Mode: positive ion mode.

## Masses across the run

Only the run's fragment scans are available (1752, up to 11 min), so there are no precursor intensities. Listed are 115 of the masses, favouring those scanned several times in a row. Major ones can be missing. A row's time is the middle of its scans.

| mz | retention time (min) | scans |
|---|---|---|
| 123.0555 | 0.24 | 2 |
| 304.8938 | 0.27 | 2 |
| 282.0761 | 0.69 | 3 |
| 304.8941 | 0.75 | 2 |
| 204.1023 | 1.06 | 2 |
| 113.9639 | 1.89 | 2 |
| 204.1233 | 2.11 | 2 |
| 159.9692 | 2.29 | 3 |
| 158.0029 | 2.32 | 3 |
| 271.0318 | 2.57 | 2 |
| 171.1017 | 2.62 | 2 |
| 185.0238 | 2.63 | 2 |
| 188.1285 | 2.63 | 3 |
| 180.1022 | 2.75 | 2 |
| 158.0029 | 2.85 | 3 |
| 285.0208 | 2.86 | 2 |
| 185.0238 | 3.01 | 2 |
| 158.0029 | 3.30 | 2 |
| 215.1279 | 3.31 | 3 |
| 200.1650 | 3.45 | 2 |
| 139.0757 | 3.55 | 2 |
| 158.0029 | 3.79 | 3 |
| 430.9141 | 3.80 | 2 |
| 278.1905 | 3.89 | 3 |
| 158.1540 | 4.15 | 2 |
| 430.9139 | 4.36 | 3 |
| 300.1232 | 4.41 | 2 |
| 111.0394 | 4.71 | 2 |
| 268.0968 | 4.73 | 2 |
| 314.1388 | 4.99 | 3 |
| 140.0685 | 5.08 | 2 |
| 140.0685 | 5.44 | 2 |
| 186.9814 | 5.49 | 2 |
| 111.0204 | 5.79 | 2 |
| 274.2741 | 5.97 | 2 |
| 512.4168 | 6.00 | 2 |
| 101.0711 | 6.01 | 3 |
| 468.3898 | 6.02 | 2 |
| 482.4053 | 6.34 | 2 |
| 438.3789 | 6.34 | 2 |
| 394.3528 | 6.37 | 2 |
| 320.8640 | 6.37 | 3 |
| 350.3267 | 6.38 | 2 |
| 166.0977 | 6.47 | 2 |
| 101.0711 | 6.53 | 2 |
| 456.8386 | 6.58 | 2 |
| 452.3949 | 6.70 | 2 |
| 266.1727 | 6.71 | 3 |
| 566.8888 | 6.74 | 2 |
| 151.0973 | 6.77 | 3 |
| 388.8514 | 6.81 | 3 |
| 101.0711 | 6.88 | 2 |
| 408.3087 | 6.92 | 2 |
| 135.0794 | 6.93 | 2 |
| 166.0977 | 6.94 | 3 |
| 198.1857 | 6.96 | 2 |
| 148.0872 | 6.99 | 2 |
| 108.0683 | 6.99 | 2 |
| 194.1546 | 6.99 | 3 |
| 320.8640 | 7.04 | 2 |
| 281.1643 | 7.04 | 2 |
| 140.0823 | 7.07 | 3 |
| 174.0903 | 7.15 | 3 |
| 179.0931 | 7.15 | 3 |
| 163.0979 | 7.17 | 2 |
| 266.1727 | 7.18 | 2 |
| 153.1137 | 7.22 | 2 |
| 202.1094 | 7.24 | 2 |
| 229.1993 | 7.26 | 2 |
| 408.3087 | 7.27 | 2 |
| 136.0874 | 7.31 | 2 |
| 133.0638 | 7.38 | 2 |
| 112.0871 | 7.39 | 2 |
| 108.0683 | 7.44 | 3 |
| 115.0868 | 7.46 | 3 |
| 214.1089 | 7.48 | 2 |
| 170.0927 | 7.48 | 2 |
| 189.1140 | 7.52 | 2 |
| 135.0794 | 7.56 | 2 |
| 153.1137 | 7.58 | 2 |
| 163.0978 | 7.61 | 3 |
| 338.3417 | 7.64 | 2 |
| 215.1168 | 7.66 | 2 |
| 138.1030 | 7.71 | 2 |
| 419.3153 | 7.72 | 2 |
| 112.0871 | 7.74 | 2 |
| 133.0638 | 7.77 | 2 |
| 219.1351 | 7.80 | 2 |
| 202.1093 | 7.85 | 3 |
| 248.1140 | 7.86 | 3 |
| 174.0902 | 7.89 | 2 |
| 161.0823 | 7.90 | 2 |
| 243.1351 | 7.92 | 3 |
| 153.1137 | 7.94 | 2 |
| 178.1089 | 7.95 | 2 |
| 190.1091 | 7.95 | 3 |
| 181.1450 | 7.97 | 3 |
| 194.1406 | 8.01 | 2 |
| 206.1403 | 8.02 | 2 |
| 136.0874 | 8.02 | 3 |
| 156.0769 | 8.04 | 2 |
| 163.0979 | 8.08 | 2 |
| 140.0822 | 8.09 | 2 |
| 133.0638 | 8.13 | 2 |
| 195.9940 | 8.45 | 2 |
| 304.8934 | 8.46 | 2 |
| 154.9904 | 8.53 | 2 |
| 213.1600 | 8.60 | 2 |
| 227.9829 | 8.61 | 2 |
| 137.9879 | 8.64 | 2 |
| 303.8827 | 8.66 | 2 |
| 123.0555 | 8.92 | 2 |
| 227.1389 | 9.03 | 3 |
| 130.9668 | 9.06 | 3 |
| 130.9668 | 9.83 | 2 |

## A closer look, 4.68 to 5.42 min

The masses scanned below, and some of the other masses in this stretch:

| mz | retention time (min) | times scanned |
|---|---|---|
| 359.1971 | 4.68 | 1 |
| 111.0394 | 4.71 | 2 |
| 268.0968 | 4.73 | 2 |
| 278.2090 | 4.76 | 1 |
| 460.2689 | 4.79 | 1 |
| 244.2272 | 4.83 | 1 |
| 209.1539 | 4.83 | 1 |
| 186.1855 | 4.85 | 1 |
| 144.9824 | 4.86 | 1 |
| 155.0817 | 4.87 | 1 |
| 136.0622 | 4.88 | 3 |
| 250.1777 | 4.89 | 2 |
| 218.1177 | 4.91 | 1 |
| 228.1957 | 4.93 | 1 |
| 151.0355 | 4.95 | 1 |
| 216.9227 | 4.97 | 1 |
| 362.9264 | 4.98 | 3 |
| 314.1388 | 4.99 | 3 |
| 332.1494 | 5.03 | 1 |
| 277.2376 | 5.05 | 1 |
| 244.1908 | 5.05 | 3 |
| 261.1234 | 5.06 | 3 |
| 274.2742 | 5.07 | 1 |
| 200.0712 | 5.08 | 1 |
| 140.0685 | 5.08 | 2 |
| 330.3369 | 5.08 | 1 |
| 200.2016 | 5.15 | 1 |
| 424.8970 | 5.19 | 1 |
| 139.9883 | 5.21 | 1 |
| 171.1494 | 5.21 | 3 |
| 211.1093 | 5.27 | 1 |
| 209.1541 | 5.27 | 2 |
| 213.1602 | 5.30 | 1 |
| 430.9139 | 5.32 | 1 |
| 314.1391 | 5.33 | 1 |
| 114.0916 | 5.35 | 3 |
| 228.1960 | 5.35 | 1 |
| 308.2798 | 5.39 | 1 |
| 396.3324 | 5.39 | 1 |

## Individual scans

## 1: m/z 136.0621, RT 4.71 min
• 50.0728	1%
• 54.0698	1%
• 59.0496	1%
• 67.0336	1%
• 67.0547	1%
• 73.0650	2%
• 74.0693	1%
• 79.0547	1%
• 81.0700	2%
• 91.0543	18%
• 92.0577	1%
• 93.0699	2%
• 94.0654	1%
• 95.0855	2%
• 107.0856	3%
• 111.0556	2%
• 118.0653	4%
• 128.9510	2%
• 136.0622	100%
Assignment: Ion formula probably C5H6N5+. A better scan would help confirm this.

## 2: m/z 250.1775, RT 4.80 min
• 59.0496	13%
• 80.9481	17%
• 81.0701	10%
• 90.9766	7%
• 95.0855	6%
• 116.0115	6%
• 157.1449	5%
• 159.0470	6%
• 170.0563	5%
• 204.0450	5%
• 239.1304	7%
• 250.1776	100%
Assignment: Ion formula C13H25NNaO2+; adduct and structure open. This ion alone may not settle the call.

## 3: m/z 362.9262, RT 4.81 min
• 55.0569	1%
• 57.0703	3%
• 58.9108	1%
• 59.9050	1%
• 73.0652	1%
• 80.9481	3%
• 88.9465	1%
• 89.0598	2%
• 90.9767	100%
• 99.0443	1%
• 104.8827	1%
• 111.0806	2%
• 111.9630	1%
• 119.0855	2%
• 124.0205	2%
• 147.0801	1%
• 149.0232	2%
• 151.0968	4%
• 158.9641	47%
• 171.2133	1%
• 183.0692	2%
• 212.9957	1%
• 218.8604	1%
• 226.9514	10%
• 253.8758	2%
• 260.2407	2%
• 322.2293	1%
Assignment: Likely salt cluster ion.

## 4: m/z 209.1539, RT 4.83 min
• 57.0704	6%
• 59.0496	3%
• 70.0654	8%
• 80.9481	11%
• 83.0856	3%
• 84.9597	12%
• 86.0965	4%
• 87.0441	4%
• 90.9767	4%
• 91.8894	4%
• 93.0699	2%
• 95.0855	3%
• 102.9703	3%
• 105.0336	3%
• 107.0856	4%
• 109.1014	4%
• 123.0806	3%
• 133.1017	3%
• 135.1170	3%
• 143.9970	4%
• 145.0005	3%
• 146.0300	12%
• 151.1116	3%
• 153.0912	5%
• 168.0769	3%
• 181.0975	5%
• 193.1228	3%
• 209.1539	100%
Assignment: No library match. Formula: undetermined. Losses from the precursor: C4H8 to 153.0912. Low-mass fragments fit 153.0912 C9H13O2+, 151.1116 C10H15O+, 135.1170 C10H15+, 133.1017 C10H13+, 123.0806 C8H11O+, 109.1014 C8H13+, 107.0856 C8H11+, 95.0855 C7H11+, 93.0699 C7H9+, 87.0441 C4H7O2+, 86.0965 C5H12N+, 83.0856 C6H11+, 59.0496 C3H7O+, 57.0704 C4H9+.

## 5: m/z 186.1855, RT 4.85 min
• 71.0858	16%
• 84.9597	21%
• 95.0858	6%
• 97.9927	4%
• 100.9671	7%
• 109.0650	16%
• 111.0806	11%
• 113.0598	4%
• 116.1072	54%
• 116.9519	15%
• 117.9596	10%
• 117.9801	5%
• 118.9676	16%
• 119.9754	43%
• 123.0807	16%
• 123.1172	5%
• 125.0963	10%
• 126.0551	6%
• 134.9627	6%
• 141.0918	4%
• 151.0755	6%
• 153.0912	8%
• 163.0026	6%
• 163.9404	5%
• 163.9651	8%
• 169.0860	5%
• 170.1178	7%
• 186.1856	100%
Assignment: C11H24NO+; most likely C11H23NO as [M+H]+. No structure assigned.

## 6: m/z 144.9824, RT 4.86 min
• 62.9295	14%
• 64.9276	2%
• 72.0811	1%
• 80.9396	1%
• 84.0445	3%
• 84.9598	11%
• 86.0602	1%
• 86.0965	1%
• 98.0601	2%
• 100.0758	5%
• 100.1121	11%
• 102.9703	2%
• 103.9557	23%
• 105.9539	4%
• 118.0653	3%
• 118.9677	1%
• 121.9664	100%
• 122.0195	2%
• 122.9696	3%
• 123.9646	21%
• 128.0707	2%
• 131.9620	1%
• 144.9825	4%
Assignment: Likely inorganic or metal-containing ion.

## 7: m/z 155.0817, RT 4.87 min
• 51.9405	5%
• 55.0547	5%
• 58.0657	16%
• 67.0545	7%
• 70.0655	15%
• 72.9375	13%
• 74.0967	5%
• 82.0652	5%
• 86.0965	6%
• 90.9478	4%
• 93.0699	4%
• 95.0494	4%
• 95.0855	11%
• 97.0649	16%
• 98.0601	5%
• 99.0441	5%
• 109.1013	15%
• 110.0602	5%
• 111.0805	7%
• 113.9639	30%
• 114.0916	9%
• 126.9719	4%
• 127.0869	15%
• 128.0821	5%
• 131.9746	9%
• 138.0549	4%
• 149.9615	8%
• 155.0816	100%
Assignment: Ion formula C7H11N2O2+; adduct and structure open.

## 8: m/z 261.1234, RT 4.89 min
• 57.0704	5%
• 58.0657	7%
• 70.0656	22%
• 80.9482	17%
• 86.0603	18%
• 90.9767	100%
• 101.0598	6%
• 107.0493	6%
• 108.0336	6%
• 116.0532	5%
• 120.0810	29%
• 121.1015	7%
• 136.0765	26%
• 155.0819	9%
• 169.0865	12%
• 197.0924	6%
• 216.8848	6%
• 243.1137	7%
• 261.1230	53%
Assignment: Ion formula C14H17N2O3+; adduct and structure open.

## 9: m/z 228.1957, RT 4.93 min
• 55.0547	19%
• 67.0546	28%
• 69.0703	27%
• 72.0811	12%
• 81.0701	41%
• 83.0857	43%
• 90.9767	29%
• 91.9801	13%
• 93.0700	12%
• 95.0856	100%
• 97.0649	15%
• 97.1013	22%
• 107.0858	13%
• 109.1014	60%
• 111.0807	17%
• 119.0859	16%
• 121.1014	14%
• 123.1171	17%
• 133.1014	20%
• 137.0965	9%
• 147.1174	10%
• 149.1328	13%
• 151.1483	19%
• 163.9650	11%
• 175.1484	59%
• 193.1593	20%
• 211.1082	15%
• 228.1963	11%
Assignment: Ion formula C13H26NO2+; adduct and structure open. Likely class: Fatty Acyls.
Fragment ions:
55.0547 C4H7+
67.0546 C5H7+
69.0703 C5H9+
72.0811 C4H10N+
81.0701 C6H9+
83.0857 C6H11+
93.0700 C7H9+
95.0856 C7H11+
97.0649 C6H9O+
97.1013 C7H13+
107.0858 C8H11+
109.1014 C8H13+
111.0807 C7H11O+
119.0859 C9H11+
121.1014 C9H13+
123.1171 C9H15+
133.1014 C10H13+
147.1174 C11H15+
149.1328 C11H17+
151.1483 C11H19+ (C2H7NO2 lost)
175.1484 C13H19+ (2 H2O + NH3 lost)
193.1593 C13H21O+ (H2O + NH3 lost)
228.1963 C13H26NO2+ precursor

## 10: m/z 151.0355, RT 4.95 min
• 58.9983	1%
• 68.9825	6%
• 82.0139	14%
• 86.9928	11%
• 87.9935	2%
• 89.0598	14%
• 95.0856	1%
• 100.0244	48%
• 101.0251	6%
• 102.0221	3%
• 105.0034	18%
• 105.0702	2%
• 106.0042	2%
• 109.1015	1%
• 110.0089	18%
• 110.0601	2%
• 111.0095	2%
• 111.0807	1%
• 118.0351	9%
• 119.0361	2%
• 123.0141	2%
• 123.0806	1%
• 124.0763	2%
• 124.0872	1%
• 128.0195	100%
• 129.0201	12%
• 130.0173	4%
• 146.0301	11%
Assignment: Likely magnesium adduct ion: MgC5H7N2O2+.

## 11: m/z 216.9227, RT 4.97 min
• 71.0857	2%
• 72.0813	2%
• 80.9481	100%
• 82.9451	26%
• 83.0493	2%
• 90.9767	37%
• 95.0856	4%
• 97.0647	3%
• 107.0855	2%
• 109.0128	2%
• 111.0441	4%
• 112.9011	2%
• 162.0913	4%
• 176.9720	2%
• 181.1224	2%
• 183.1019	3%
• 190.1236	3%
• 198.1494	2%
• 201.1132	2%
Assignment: Likely salt cluster ion: C2O2ClF3Na3+.

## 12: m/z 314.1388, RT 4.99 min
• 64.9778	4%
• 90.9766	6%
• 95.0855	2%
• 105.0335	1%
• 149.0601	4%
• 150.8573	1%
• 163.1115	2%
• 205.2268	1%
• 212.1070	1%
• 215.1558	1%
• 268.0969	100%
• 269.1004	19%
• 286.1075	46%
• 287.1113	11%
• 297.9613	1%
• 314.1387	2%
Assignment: Coumarin 314, CCOC(=O)c1cc2cc3c4c(c2oc1=O)CCCN4CCC3; C18H19NO4, [M+H]+. No standard was run. Likely class: Coumarins and derivatives.
Fragment ions:
149.0601 C9H9O2+
268.0969 C16H14NO3+ (C2H6O lost)
286.1075 C16H16NO4+ (C2H4 lost)
314.1387 C18H20NO4+ precursor
Ranked candidates for C18H19NO4 [M+H]+:
Coumarin 314, CCOC(=O)c1cc2cc3c4c(c2oc1=O)CCCN4CCC3: 95%
not listed: 5%

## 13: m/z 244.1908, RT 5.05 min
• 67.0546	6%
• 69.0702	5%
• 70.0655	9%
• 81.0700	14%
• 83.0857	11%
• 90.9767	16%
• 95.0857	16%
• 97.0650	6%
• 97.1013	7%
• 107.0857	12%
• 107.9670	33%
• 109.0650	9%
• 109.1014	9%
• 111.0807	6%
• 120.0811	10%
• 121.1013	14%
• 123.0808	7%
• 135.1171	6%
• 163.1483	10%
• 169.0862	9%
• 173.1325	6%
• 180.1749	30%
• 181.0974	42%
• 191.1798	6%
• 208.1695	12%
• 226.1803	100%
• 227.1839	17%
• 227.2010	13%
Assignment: C13H26NO3+; most likely C13H25NO3 as [M+H]+. No structure assigned. Likely class: Fatty Acyls.
Fragment ions:
67.0546 C5H7+
69.0702 C5H9+
70.0655 C4H8N+
81.0700 C6H9+
83.0857 C6H11+
95.0857 C7H11+
97.0650 C6H9O+
97.1013 C7H13+
107.0857 C8H11+
109.0650 C7H9O+
109.1014 C8H13+
111.0807 C7H11O+
120.0811 C8H10N+
121.1013 C9H13+
123.0808 C8H11O+
135.1171 C10H15+
163.1483 C12H19+
173.1325 C13H17+
180.1749 C12H22N+ (CH2O2 + H2O lost)
208.1695 C13H22NO+ (2 H2O lost)
226.1803 C13H24NO2+ (H2O lost)
Ranked candidates for C13H25NO3 [M+H]+:
13-amino-13-oxotridecanoic acid, NC(=O)CCCCCCCCCCCC(=O)O (in silico): 13%
N-Undecanoylglycine, CCCCCCCCCCC(=O)NCC(=O)O: 5%
not listed: 82%

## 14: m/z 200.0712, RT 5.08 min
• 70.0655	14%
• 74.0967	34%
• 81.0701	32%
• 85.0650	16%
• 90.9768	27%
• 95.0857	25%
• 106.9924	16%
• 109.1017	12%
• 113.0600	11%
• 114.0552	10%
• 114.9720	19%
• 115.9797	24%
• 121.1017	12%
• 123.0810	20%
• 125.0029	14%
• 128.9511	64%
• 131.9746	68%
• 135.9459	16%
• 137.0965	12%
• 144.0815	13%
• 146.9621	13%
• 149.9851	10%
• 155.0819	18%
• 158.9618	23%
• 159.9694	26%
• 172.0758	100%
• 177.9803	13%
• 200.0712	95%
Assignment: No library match. Formula: undetermined. Losses from the precursor: CO to 172.0758. Low-mass fragments fit 144.0815 C10H10N+, 137.0965 C9H13O+, 123.0810 C8H11O+, 121.1017 C9H13+.

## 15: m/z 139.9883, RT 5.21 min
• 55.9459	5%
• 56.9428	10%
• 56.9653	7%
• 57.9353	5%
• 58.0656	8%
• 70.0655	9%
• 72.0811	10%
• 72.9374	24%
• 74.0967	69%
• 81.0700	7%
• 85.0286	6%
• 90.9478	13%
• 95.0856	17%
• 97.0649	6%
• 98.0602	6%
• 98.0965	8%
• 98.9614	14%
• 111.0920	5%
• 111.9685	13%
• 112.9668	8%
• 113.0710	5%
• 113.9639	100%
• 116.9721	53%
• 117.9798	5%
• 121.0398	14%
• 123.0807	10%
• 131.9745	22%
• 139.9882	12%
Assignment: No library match. Formula: undetermined.

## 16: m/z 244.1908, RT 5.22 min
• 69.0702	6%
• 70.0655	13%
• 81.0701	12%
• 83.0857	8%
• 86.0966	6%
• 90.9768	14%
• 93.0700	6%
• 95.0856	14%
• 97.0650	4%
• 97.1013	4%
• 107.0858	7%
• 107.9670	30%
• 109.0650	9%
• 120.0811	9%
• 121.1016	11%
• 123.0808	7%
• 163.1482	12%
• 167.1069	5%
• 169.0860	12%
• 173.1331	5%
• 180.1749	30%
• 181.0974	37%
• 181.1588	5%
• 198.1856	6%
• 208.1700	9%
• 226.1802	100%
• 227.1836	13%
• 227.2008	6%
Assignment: C13H26NO3+; most likely C13H25NO3 as [M+H]+. No structure assigned. Likely class: Fatty Acyls.
Fragment ions:
69.0702 C5H9+
70.0655 C4H8N+
81.0701 C6H9+
83.0857 C6H11+
86.0966 C5H12N+
93.0700 C7H9+
95.0856 C7H11+
97.0650 C6H9O+
97.1013 C7H13+
107.0858 C8H11+
109.0650 C7H9O+
120.0811 C8H10N+
121.1016 C9H13+
123.0808 C8H11O+
163.1482 C12H19+
167.1069 C10H15O2+
173.1331 C13H17+
180.1749 C12H22N+ (CH2O2 + H2O lost)
181.1588 C12H21O+ (CH5NO2 lost)
198.1856 C12H24NO+ (CH2O2 lost)
208.1700 C13H22NO+ (2 H2O lost)
226.1802 C13H24NO2+ (H2O lost)
Ranked candidates for C13H25NO3 [M+H]+:
13-amino-13-oxotridecanoic acid, NC(=O)CCCCCCCCCCCC(=O)O (in silico): 13%
N-Undecanoylglycine, CCCCCCCCCCC(=O)NCC(=O)O: 5%
not listed: 82%

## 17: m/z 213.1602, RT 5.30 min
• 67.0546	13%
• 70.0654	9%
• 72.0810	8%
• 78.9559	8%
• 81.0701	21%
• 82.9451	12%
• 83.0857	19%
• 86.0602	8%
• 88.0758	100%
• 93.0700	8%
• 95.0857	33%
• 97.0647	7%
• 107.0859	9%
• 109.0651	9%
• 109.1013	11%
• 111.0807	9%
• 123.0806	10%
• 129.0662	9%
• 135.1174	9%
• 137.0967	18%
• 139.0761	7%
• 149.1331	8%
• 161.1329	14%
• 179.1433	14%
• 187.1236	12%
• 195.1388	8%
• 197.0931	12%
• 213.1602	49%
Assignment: C11H21N2O2+; most likely C11H20N2O2 as [M+H]+. No structure assigned. A better scan would help confirm this.
Fragment ions:
67.0546 C5H7+
70.0654 C4H8N+
72.0810 C4H10N+
81.0701 C6H9+
83.0857 C6H11+
86.0602 C4H8NO+
88.0758 C4H10NO+
93.0700 C7H9+
95.0857 C7H11+
97.0647 C6H9O+
107.0859 C8H11+
109.0651 C7H9O+
109.1013 C8H13+
111.0807 C7H11O+
123.0806 C8H11O+ (C3H10N2O lost)
129.0662 C5H9N2O2+ (C6H12 lost)
135.1174 C10H15+ (CH6N2O2 lost)
137.0967 C9H13O+ (C2H8N2O lost)
139.0761 C8H11O2+ (C3H10N2 lost)
213.1602 C11H21N2O2+ precursor

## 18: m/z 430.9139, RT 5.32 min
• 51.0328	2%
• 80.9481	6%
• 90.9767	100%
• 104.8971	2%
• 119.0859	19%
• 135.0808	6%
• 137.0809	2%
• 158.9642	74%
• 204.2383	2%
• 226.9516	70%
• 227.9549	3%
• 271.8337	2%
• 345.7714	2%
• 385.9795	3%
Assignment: Likely salt cluster ion.

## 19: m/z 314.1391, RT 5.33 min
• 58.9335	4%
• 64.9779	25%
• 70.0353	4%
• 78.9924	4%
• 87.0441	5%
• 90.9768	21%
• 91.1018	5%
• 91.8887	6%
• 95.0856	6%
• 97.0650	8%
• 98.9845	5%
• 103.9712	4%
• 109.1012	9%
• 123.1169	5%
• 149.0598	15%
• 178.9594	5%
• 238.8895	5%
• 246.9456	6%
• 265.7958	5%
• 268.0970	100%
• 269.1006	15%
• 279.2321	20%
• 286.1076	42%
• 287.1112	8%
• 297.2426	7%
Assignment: Likely Coumarin 314, CCOC(=O)c1cc2cc3c4c(c2oc1=O)CCCN4CCC3 (C18H19NO4, [M+H]+).
Fragment ions:
87.0441 C4H7O2+
95.0856 C7H11+
97.0650 C6H9O+
109.1012 C8H13+
123.1169 C9H15+
149.0598 C9H9O2+
268.0970 C16H14NO3+ (C2H6O lost)
286.1076 C16H16NO4+ (C2H4 lost)
Ranked candidates for C18H19NO4 [M+H]+:
Coumarin 314, CCOC(=O)c1cc2cc3c4c(c2oc1=O)CCCN4CCC3: 83%
not listed: 17%

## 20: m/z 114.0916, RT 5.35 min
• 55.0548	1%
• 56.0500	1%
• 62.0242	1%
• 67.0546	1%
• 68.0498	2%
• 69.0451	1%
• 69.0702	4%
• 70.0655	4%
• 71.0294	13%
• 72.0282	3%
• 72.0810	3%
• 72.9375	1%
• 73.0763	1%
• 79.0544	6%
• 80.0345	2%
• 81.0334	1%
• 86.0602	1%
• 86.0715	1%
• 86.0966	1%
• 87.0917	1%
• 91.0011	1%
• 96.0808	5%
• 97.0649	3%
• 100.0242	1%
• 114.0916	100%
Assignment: Ion formula C6H12NO+; adduct and structure open.
Fragment ions:
55.0548 C4H7+ (C2H5NO lost)
56.0500 C3H6N+ (C3H6O lost)
67.0546 C5H7+ (CH5NO lost)
68.0498 C4H6N+ (C2H6O lost)
69.0702 C5H9+ (CH3NO lost)
70.0655 C4H8N+ (C2H4O lost)
72.0810 C4H10N+ (C2H2O lost)
79.0544 C6H7+ (H2O + NH3 lost)
86.0602 C4H8NO+ (C2H4 lost)
86.0966 C5H12N+ (CO lost)
96.0808 C6H10N+ (H2O lost)
97.0649 C6H9O+ (NH3 lost)
114.0916 C6H12NO+ precursor

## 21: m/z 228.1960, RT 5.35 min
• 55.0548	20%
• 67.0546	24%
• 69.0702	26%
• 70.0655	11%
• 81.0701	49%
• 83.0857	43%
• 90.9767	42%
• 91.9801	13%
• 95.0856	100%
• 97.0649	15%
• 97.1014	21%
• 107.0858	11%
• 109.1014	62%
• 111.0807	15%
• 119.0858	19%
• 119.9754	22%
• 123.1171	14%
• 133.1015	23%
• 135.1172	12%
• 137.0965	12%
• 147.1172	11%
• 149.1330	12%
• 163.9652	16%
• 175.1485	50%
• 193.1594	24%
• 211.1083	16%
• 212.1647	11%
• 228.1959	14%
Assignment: Ion formula C13H26NO2+; adduct and structure open.
Fragment ions:
55.0548 C4H7+
67.0546 C5H7+
69.0702 C5H9+
81.0701 C6H9+
83.0857 C6H11+
95.0856 C7H11+
97.0649 C6H9O+
97.1014 C7H13+
107.0858 C8H11+
109.1014 C8H13+
111.0807 C7H11O+
119.0858 C9H11+
123.1171 C9H15+
133.1015 C10H13+
135.1172 C10H15+
147.1172 C11H15+
149.1330 C11H17+
175.1485 C13H19+ (2 H2O + NH3 lost)
193.1594 C13H21O+ (H2O + NH3 lost)
212.1647 C12H22NO2+ (CH4 lost)
228.1959 C13H26NO2+ precursor

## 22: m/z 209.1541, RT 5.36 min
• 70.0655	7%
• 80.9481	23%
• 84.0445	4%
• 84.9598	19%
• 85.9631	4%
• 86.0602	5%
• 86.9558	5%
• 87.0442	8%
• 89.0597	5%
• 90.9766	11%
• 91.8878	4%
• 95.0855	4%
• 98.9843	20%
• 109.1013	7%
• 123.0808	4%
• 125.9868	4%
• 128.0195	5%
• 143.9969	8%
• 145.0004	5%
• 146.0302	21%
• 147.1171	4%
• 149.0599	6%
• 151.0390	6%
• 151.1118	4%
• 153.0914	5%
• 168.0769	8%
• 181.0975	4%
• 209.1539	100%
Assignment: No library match. Formula: undetermined. Losses from the precursor: C4H8 to 153.0914. Low-mass fragments fit 153.0914 C9H13O2+, 151.1118 C10H15O+, 147.1171 C11H15+, 123.0808 C8H11O+, 109.1013 C8H13+, 95.0855 C7H11+, 89.0597 C4H9O2+, 87.0442 C4H7O2+.

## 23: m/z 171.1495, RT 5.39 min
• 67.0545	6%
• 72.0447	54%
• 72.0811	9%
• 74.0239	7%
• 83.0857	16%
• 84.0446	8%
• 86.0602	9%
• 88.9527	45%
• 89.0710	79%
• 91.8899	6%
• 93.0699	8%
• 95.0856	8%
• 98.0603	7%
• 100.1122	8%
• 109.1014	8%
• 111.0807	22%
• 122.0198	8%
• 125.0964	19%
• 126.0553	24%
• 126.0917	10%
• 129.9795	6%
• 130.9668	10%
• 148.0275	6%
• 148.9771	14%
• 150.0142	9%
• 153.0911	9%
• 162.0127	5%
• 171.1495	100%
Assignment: C9H19N2O+; most likely C9H18N2O as [M+H]+. No structure assigned.
Fragment ions:
67.0545 C5H7+
72.0447 C3H6NO+ (C6H13N lost)
72.0811 C4H10N+ (C5H9NO lost)
83.0857 C6H11+ (C3H8N2O lost)
84.0446 C4H6NO+ (C5H13N lost)
86.0602 C4H8NO+ (C5H11N lost)
89.0710 C3H9N2O+ (C6H10 lost)
93.0699 C7H9+
95.0856 C7H11+ (C2H8N2O lost)
98.0603 C5H8NO+ (C4H11N lost)
100.1122 C6H14N+ (C3H5NO lost)
109.1014 C8H13+ (CH6N2O lost)
111.0807 C7H11O+ (C2H8N2 lost)
125.0964 C8H13O+ (CH6N2 lost)
126.0917 C7H12NO+ (C2H7N lost)
171.1495 C9H19N2O+ precursor

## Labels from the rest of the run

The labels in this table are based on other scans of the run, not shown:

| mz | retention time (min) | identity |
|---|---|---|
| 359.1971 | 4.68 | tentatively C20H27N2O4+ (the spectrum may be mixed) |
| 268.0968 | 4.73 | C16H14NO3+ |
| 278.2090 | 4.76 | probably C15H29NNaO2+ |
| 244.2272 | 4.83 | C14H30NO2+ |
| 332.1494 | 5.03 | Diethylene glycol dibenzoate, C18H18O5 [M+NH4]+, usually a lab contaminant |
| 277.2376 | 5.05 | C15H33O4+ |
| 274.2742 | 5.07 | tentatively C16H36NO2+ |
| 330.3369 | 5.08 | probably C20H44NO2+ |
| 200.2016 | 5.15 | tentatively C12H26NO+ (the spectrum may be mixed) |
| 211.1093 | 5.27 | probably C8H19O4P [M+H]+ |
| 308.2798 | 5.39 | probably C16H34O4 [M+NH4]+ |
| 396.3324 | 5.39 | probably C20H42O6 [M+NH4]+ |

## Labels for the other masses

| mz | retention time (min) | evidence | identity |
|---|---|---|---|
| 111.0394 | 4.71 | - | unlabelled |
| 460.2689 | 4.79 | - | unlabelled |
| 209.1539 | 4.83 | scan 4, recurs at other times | unlabelled (perhaps background, or a peak's tail) |
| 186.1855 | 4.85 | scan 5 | probably C11H23NO [M+H]+ |
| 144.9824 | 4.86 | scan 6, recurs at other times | probably an inorganic or metal-containing ion (perhaps background, or a peak's tail) |
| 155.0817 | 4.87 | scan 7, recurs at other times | probably C7H11N2O2+ (perhaps background, or a peak's tail) |
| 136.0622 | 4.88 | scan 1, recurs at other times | tentatively C5H6N5+ (perhaps background, or a peak's tail) |
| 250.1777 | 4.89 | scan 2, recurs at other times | probably C13H25NNaO2+ (perhaps background, or a peak's tail) |
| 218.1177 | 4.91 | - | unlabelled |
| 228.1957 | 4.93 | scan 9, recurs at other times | C13H26NO2+ (perhaps background, or a peak's tail) |
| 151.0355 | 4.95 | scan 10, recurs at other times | probably a magnesium adduct ion (perhaps background, or a peak's tail) |
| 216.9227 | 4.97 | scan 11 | probably a salt cluster ion |
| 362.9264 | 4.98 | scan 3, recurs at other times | probably a salt cluster ion (perhaps background, or a peak's tail) |
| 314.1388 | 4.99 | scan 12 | Coumarin 314, C18H19NO4 [M+H]+, usually a lab contaminant |
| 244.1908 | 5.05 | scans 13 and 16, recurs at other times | probably C13H25NO3 [M+H]+ (perhaps background, or a peak's tail) |
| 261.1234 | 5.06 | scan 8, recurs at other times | probably C14H17N2O3+ (perhaps background, or a peak's tail) |
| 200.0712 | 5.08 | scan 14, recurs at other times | unlabelled (perhaps background, or a peak's tail) |
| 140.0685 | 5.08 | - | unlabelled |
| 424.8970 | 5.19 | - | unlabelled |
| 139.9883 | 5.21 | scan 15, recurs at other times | unlabelled (perhaps background, or a peak's tail) |
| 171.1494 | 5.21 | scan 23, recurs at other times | probably C9H18N2O [M+H]+ (perhaps background, or a peak's tail) |
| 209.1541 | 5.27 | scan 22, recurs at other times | unlabelled (perhaps background, or a peak's tail) |
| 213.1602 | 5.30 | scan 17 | probably C11H20N2O2 [M+H]+ |
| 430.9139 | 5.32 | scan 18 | probably a salt cluster ion |
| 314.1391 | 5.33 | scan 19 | likely Coumarin 314, C18H19NO4 [M+H]+, usually a lab contaminant |
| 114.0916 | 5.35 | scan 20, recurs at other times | C6H12NO+ (perhaps background, or a peak's tail) |
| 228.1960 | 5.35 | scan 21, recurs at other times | C13H26NO2+ (perhaps background, or a peak's tail) |